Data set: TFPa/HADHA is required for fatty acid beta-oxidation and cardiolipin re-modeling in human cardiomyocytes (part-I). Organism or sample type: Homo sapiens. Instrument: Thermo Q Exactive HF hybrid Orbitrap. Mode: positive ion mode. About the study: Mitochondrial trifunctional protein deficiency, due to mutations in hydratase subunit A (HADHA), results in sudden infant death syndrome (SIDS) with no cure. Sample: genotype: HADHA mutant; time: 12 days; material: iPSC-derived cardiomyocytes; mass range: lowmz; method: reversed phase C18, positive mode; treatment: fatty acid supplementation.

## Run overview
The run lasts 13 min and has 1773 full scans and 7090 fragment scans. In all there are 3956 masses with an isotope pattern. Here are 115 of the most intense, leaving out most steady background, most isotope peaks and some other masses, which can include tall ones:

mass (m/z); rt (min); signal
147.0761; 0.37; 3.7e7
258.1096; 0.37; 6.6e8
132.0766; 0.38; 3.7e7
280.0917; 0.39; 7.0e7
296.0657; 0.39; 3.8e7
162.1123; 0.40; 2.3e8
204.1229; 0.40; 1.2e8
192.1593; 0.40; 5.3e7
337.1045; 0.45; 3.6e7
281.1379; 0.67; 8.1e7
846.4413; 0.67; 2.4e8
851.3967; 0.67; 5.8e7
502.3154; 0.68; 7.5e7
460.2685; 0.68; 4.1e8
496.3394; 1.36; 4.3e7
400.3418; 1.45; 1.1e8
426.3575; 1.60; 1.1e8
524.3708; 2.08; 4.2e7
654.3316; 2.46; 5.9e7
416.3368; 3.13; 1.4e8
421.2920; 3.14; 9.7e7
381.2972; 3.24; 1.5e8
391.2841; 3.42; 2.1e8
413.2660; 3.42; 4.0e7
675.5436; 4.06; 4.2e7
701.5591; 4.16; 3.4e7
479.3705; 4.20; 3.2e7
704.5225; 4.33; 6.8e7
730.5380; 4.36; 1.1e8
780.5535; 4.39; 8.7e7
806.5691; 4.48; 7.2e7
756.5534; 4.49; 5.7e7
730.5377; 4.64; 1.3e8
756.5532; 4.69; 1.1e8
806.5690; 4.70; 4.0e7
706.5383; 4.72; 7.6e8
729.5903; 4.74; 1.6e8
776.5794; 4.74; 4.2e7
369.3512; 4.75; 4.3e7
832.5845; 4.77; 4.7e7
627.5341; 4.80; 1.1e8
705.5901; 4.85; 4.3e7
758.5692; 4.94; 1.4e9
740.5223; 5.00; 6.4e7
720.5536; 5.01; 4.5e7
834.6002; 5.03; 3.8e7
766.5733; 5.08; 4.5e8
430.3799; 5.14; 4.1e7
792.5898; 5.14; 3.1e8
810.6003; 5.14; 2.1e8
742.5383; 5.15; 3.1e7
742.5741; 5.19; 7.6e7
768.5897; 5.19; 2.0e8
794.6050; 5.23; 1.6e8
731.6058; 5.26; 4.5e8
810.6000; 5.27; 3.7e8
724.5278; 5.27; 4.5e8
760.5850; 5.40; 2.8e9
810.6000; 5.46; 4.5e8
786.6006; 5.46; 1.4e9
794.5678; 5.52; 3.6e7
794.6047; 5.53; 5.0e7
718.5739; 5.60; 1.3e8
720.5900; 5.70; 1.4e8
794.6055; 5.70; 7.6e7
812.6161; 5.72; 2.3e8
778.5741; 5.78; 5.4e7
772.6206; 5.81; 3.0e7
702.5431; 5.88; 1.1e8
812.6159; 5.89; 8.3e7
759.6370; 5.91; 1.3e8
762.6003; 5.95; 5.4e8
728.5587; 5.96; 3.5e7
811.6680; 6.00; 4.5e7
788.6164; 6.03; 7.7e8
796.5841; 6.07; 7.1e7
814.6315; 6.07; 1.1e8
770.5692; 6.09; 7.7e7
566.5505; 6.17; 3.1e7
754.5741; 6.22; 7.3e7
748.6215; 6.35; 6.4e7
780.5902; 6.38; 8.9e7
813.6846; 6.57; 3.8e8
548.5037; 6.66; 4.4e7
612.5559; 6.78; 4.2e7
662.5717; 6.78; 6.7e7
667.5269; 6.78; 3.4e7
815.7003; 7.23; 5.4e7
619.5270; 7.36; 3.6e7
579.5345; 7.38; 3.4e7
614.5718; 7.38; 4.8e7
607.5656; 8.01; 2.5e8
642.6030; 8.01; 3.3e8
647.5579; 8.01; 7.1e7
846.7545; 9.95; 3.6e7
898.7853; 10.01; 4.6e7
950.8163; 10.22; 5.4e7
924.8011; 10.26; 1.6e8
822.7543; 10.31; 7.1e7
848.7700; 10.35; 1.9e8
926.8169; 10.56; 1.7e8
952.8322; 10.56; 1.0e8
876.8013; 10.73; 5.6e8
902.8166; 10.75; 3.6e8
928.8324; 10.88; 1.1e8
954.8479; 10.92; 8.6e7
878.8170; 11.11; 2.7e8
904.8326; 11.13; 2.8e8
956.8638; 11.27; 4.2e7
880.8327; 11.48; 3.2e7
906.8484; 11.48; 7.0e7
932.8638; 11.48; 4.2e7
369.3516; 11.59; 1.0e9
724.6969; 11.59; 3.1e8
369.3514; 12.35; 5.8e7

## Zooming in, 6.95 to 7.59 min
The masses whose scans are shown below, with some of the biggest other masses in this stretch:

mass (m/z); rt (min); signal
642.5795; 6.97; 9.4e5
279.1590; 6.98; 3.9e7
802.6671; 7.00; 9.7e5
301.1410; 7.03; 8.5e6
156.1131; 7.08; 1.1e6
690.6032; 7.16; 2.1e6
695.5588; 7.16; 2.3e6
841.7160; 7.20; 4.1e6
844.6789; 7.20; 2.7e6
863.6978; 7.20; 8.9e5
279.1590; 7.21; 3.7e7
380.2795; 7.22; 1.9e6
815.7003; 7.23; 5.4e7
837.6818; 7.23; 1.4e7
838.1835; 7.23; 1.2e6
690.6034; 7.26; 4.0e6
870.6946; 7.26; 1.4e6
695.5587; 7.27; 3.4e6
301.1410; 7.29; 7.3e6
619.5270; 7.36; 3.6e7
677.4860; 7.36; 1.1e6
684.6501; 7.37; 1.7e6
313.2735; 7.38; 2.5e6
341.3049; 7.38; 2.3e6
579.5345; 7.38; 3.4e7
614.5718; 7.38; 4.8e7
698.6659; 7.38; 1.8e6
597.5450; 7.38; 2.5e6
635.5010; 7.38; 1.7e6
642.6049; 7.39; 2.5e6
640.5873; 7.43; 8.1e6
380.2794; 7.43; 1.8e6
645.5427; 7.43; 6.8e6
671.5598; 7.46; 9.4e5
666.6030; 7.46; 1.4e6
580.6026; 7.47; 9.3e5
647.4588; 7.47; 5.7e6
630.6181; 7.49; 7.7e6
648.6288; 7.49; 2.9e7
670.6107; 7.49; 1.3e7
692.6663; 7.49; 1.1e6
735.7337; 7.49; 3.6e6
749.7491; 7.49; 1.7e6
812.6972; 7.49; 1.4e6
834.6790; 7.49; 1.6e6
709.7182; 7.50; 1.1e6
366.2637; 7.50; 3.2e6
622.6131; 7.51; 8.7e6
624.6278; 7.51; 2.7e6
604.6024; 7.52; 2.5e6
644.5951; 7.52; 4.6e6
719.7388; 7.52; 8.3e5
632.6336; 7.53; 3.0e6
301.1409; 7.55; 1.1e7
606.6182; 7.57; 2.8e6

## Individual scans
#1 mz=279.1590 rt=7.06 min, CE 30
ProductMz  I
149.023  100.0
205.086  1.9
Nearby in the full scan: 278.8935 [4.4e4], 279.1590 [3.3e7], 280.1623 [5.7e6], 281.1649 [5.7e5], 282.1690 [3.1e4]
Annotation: Tentatively Dibutyl phthalate, CCCCOC(=O)c1ccccc1C(=O)OCCCC or a related isomer (C16H22O4, [M+H]+). Likely class: Benzene and substituted derivatives.
Structure candidates for C16H22O4 [M+H]+, most likely first: Dibutyl phthalate, CCCCOC(=O)c1ccccc1C(=O)OCCCC (0.44) | Diisobutyl phthalate, CC(C)COC(=O)c1ccccc1C(=O)OCC(C)C (0.06) | Octyl hydrogen phthalate, CCCCCCCCOC(=O)c1ccccc1C(=O)O (0.05) | none of these (0.45)
Annotated peaks: m/z 149.023 C8H5O3+

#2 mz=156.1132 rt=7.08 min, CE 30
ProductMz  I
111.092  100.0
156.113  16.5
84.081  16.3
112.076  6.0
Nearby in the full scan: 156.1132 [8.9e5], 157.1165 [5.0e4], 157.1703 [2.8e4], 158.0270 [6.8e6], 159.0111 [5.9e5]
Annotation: Ion C7H14N3O+, likely [M+H]+ of C7H13N3O; structure open. Likely class: Carboxylic acids and derivatives.
Annotated peaks: m/z 84.081 C5H10N+ | m/z 111.092 C6H11N2+ | m/z 112.076 C6H10NO+ | m/z 156.113 precursor

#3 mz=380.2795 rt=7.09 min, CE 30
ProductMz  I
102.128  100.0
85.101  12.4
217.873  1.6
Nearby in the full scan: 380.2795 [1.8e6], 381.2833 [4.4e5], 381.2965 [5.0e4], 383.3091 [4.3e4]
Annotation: Ion formula probably C22H38NO4+.
Annotated peaks: m/z 85.101 C6H13+ | m/z 102.128 C6H16N+

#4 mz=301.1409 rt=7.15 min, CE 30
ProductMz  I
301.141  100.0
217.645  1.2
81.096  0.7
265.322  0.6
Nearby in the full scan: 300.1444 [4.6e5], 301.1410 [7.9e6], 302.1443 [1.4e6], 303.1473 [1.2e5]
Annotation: Ion formula C16H22NaO4+; adduct and structure open. Another ion of the same compound would help confirm this.

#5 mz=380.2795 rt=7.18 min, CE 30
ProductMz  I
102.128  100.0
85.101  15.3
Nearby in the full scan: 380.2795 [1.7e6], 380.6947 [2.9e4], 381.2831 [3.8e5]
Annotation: Ion formula probably C22H38NO4+.
Annotated peaks: m/z 85.101 C6H13+ | m/z 102.128 C6H16N+

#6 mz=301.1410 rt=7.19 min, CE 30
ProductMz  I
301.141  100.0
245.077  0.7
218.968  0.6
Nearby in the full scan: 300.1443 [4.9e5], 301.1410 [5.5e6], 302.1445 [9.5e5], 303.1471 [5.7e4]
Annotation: Ion formula C16H22NaO4+; adduct and structure open. Likely class: Benzene and substituted derivatives. Another ion of the same compound would help confirm this.
Annotated peaks: m/z 245.077 C12H14NaO4+ | m/z 301.141 precursor

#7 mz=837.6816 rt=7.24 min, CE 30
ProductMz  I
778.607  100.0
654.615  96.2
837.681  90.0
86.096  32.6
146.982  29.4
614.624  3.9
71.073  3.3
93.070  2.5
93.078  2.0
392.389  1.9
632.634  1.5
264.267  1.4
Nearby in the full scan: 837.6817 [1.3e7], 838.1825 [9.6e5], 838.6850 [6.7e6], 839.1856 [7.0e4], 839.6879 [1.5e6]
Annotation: Likely the lipid SM 42:1;O2 (C47H95N2O6P, [M+Na]+).
Annotated peaks: m/z 86.096 C5H12N+ | m/z 146.982 C2H5NaO4P+ | m/z 654.615 C42H81NNaO2+ | m/z 778.607 C44H86NNaO6P+ | m/z 837.681 precursor

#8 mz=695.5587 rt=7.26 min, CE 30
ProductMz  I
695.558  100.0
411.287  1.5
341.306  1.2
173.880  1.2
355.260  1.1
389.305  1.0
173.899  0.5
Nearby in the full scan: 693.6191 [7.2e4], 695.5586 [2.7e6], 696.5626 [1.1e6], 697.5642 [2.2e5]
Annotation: Ion formula probably C43H76NaO5+.
Annotated peaks: m/z 355.260 C22H36NaO2+ | m/z 389.305 C25H41O3+ | m/z 411.287 C25H40NaO3+ | m/z 695.558 precursor

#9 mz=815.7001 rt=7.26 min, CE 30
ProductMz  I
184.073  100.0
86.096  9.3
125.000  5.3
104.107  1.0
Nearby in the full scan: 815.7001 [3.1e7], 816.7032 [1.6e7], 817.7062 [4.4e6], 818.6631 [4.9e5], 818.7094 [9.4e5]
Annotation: Comes out with scan 7, and together they fit one molecule, C47H95N2O6P, as [M+Na]+ there and [M+H]+ here. [M+H]+ of SM 42:1;O2, C47H95N2O6P.
Annotated peaks: m/z 86.096 C5H12N+ | m/z 125.000 C2H6O4P+ | m/z 184.073 C5H15NO4P+

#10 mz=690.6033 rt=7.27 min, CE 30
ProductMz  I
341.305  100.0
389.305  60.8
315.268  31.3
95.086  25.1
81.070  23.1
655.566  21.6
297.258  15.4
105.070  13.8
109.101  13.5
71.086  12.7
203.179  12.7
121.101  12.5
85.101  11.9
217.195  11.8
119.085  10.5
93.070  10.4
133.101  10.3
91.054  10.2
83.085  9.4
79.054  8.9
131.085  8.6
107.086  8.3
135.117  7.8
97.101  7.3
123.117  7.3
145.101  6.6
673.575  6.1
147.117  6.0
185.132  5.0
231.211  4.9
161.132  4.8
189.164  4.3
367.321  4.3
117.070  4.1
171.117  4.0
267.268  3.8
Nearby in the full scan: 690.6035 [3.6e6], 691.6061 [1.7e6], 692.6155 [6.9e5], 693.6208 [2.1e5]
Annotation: Fragments are those of a diacylglycerol. Mass fits DG 18:0_22:4, C43H76O5, as [M+NH4]+. Double-bond positions are not determined.
Annotated peaks: m/z 71.086 C5H11+ | m/z 79.054 C6H7+ | m/z 81.070 C6H9+ | m/z 83.085 C6H11+ | m/z 85.101 C6H13+ | m/z 91.054 C7H7+ | m/z 93.070 C7H9+ | m/z 95.086 C7H11+ | m/z 97.101 C7H13+ | m/z 105.070 C8H9+ | m/z 107.086 C8H11+ | m/z 109.101 C8H13+ | m/z 117.070 C9H9+ | m/z 119.085 C9H11+ | m/z 121.101 C9H13+ | m/z 123.117 C9H15+ | m/z 131.085 C10H11+ | m/z 133.101 C10H13+ | m/z 135.117 C10H15+ | m/z 145.101 C11H13+ | m/z 147.117 C11H15+ | m/z 161.132 C12H17+ | m/z 171.117 C13H15+ | m/z 185.132 C14H17+ | m/z 189.164 C14H21+ | m/z 203.179 C15H23+ | m/z 217.195 C16H25+ | m/z 231.211 C17H27+ | m/z 297.258 C22H33+ | m/z 315.268 C22H35O+ | m/z 341.305 C21H41O3+ | m/z 367.321 C23H43O3+ | m/z 389.305 C25H41O3+ | m/z 655.566 C43H75O4+ | m/z 673.575 C43H77O5+

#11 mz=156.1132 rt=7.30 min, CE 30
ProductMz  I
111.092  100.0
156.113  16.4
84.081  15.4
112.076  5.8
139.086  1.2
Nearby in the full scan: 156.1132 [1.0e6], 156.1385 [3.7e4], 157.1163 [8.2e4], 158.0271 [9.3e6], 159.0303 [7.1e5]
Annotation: Ion C7H14N3O+, likely [M+H]+ of C7H13N3O; structure open.
Annotated peaks: m/z 84.081 C5H10N+ | m/z 111.092 C6H11N2+ | m/z 112.076 C6H10NO+ | m/z 156.113 precursor

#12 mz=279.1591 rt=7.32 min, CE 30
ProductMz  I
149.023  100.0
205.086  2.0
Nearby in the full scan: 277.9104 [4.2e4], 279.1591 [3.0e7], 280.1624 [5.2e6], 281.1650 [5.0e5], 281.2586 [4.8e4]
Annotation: Tentatively Dibutyl phthalate, CCCCOC(=O)c1ccccc1C(=O)OCCCC or a related isomer (C16H22O4, [M+H]+). Likely class: Benzene and substituted derivatives.
Structure candidates for C16H22O4 [M+H]+, most likely first: Dibutyl phthalate, CCCCOC(=O)c1ccccc1C(=O)OCCCC (0.44) | Diisobutyl phthalate, CC(C)COC(=O)c1ccccc1C(=O)OCC(C)C (0.06) | Octyl hydrogen phthalate, CCCCCCCCOC(=O)c1ccccc1C(=O)O (0.05) | none of these (0.45)
Annotated peaks: m/z 149.023 C8H5O3+

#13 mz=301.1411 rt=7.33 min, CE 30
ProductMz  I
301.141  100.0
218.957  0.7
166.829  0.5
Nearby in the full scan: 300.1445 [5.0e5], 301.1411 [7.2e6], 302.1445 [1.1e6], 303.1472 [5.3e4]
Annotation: Ion formula C16H22NaO4+; adduct and structure open. Another ion of the same compound would help confirm this.

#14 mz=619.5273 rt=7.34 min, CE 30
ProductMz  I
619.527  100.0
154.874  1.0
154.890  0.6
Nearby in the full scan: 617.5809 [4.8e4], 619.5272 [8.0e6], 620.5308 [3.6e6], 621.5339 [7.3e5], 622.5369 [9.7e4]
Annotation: Ion formula C37H72NaO5+; adduct and structure open. Another ion of the same compound would help confirm this.

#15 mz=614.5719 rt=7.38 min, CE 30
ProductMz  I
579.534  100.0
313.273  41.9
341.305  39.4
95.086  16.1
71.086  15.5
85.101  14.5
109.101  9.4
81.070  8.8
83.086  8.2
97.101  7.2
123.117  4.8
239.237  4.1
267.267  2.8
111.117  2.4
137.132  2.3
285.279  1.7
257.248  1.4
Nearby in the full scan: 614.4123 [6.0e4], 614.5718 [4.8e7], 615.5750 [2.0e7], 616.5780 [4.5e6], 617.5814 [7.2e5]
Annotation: DG 16:0_18:0, C37H72O5, [M+NH4]+; diacylglycerol by its class-specific fragments. Branching and the place of the chain on the backbone are not determined.
Annotated peaks: m/z 71.086 C5H11+ | m/z 81.070 C6H9+ | m/z 83.086 C6H11+ | m/z 85.101 C6H13+ | m/z 95.086 C7H11+ | m/z 97.101 C7H13+ | m/z 109.101 C8H13+ | m/z 123.117 C9H15+ | m/z 239.237 C16H31O+ | m/z 313.273 C19H37O3+ | m/z 341.305 C21H41O3+ | m/z 579.534 C37H71O4+

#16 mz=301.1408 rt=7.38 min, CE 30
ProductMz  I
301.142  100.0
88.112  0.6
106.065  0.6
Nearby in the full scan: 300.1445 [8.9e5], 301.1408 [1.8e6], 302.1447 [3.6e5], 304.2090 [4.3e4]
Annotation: Ion formula C16H22NaO4+; adduct and structure open. Another ion of the same compound would help confirm this.

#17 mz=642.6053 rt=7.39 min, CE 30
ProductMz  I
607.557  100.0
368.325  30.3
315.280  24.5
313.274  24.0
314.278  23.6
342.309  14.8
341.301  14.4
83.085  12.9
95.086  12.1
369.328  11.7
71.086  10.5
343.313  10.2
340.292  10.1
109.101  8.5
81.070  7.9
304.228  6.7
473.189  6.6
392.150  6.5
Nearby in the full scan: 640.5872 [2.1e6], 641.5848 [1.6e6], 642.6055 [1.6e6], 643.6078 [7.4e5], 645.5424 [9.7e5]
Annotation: Fragments with one fitting formula: 109.101 C8H13+, 95.086 C7H11+, 83.085 C6H11+, 81.070 C6H9+, 71.086 C5H11+.

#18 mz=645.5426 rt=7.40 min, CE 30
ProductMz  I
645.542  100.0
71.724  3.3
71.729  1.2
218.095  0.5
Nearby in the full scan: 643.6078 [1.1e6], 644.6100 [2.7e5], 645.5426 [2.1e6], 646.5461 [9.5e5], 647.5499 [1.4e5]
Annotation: Ion formula C39H74NaO5+; adduct and structure open. Another ion of the same compound would help confirm this.

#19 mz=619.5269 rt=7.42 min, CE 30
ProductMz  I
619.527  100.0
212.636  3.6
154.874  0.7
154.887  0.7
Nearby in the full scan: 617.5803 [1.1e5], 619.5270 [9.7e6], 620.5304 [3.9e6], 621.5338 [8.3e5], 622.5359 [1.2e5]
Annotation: Elutes with scan 15, and together they fit one molecule, C37H72O5, as [M+NH4]+ there and [M+Na]+ here. The ion is then C37H72NaO5+.

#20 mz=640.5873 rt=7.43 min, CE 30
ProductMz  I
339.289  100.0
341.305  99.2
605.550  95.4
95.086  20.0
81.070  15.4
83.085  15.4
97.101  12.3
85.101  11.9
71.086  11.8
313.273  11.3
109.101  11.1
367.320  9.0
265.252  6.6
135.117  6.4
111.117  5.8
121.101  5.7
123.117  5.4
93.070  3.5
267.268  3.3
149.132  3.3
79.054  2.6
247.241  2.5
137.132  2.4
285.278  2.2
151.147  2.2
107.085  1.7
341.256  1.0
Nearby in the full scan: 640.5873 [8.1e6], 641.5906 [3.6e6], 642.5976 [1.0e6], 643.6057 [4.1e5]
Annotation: diacylglycerol; DG 18:0_18:1; C39H74O5; [M+NH4]+.
Annotated peaks: m/z 71.086 C5H11+ | m/z 81.070 C6H9+ | m/z 83.085 C6H11+ | m/z 85.101 C6H13+ | m/z 95.086 C7H11+ | m/z 97.101 C7H13+ | m/z 109.101 C8H13+ | m/z 111.117 C8H15+ | m/z 121.101 C9H13+ | m/z 123.117 C9H15+ | m/z 135.117 C10H15+ | m/z 265.252 C18H33O+ | m/z 313.273 C19H37O3+ | m/z 339.289 C21H39O3+ | m/z 341.305 C21H41O3+ | m/z 367.320 C23H43O3+ | m/z 605.550 C39H73O4+

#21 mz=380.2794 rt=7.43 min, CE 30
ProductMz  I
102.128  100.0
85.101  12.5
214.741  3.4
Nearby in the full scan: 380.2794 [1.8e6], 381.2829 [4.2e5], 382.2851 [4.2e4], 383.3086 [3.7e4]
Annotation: Ion formula probably C22H38NO4+.
Annotated peaks: m/z 85.101 C6H13+ | m/z 102.128 C6H16N+

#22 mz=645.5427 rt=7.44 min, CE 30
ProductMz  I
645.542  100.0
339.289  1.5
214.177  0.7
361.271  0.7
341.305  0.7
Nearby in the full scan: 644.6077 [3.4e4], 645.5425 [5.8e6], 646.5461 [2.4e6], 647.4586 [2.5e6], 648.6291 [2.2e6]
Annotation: Elutes with scan 20, and the two masses fit one molecule, C39H74O5, as [M+NH4]+ there and [M+Na]+ here. That would make the ion C39H74NaO5+.
Annotated peaks: m/z 339.289 C21H39O3+ | m/z 341.305 C21H41O3+ | m/z 361.271 C21H38NaO3+ | m/z 645.542 precursor

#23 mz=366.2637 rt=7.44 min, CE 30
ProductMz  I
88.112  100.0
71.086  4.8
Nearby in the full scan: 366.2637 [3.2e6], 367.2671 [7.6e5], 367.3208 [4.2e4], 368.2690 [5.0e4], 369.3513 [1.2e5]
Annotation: Ion formula probably C21H36NO4+.
Annotated peaks: m/z 71.086 C5H11+ | m/z 88.112 C5H14N+

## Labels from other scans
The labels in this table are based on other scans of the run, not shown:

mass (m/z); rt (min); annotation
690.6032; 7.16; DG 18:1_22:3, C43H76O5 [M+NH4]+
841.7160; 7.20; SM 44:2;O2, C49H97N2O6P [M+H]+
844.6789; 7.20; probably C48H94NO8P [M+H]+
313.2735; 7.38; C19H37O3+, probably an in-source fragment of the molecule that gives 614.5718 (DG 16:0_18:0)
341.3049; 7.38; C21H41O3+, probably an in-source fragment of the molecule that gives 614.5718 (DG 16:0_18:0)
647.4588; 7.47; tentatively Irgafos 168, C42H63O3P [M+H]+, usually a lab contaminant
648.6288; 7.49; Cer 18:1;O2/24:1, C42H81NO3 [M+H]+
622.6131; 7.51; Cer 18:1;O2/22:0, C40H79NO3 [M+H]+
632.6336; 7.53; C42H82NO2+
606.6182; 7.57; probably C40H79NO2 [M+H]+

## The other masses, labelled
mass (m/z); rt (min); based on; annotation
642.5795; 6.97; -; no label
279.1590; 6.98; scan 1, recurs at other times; tentatively Dibutyl phthalate or an isomer, C16H22O4 [M+H]+, usually a lab contaminant (perhaps background, or a peak's tail)
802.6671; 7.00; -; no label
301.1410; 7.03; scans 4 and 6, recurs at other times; probably C16H22NaO4+ (perhaps background, or a peak's tail)
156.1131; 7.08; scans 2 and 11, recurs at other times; probably C7H13N3O [M+H]+ (perhaps background, or a peak's tail)
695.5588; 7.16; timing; probably [M+Na]+ of the molecule that gives 690.6032 (DG 18:1_22:3)
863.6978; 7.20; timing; probably [M+Na]+ of the molecule that gives 841.7160 (SM 44:2;O2)
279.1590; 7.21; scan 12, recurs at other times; tentatively Dibutyl phthalate or an isomer, C16H22O4 [M+H]+, usually a lab contaminant (perhaps background, or a peak's tail)
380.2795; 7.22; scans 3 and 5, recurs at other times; tentatively C22H38NO4+ (perhaps background, or a peak's tail)
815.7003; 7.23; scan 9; SM 42:1;O2, C47H95N2O6P [M+H]+
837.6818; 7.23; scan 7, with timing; probably [M+Na]+ of the molecule that gives 815.7003 (SM 42:1;O2)
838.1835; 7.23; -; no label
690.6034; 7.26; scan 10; DG 18:0_22:4, C43H76O5 [M+NH4]+
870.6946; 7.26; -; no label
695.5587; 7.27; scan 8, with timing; probably [M+Na]+ of the molecule that gives 690.6034 (DG 18:0_22:4)
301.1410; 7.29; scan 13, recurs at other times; probably C16H22NaO4+ (perhaps background, or a peak's tail)
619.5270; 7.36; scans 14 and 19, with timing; probably [M+Na]+ of the molecule that gives 614.5718 (DG 16:0_18:0)
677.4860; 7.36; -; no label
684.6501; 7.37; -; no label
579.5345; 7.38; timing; probably [M+H-H2O]+ of the molecule that gives 614.5718 (DG 16:0_18:0)
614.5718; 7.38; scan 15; DG 16:0_18:0, C37H72O5 [M+NH4]+
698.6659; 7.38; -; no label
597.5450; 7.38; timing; probably [M+H]+ of the molecule that gives 614.5718 (DG 16:0_18:0)
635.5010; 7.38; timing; probably [M+K]+ of the molecule that gives 614.5718 (DG 16:0_18:0)
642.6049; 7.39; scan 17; no label
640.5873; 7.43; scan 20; DG 18:0_18:1, C39H74O5 [M+NH4]+
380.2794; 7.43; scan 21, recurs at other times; tentatively C22H38NO4+ (perhaps background, or a peak's tail)
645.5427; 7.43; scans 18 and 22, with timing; probably [M+Na]+ of the molecule that gives 640.5873 (DG 18:0_18:1)
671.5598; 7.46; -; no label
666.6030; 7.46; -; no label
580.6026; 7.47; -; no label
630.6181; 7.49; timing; probably [M+H-H2O]+ of the molecule that gives 648.6288 (Cer 18:1;O2/24:1)
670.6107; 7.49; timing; probably [M+Na]+ of the molecule that gives 648.6288 (Cer 18:1;O2/24:1)
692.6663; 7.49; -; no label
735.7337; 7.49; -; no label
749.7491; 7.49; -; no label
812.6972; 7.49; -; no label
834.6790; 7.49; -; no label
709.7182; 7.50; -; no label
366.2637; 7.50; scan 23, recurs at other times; tentatively C21H36NO4+ (perhaps background, or a peak's tail)
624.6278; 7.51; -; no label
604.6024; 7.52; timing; probably [M+H-H2O]+ of the molecule that gives 622.6131 (Cer 18:1;O2/22:0)
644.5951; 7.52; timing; probably [M+Na]+ of the molecule that gives 622.6131 (Cer 18:1;O2/22:0)
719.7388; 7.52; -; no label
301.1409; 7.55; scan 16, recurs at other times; probably C16H22NaO4+ (perhaps background, or a peak's tail)

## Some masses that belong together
- At 7.16 min, 2 masses probably come from one molecule, DG 18:1_22:3 (C43H76O5): 690.6032 [M+NH4]+ and 695.5588 [M+Na]+.
- At 7.20 min, 2 masses probably come from one molecule, SM 44:2;O2 (C49H97N2O6P): 841.7160 [M+H]+ and 863.6978 [M+Na]+.
- At 7.23 min, 2 masses probably come from one molecule, SM 42:1;O2 (C47H95N2O6P): 815.7003 [M+H]+ and 837.6818 [M+Na]+.
- At 7.26 min, 2 masses probably come from one molecule, DG 18:0_22:4 (C43H76O5): 690.6034 [M+NH4]+ and 695.5587 [M+Na]+.
- At 7.38 min, 7 masses probably come from one molecule, DG 16:0_18:0 (C37H72O5): 614.5718 [M+NH4]+, 597.5450 [M+H]+, 619.5270 [M+Na]+, 635.5010 [M+K]+, 579.5345 [M+H-H2O]+, 313.2735 fragment and 341.3049 fragment.
- At 7.43 min, 2 masses probably come from one molecule, DG 18:0_18:1 (C39H74O5): 640.5873 [M+NH4]+ and 645.5427 [M+Na]+.
- At 7.49 min, 3 masses probably come from one molecule, Cer 18:1;O2/24:1 (C42H81NO3): 648.6288 [M+H]+, 670.6107 [M+Na]+ and 630.6181 [M+H-H2O]+.
- At 7.51 min, 3 masses probably come from one molecule, Cer 18:1;O2/22:0 (C40H79NO3): 622.6131 [M+H]+, 644.5951 [M+Na]+ and 604.6024 [M+H-H2O]+.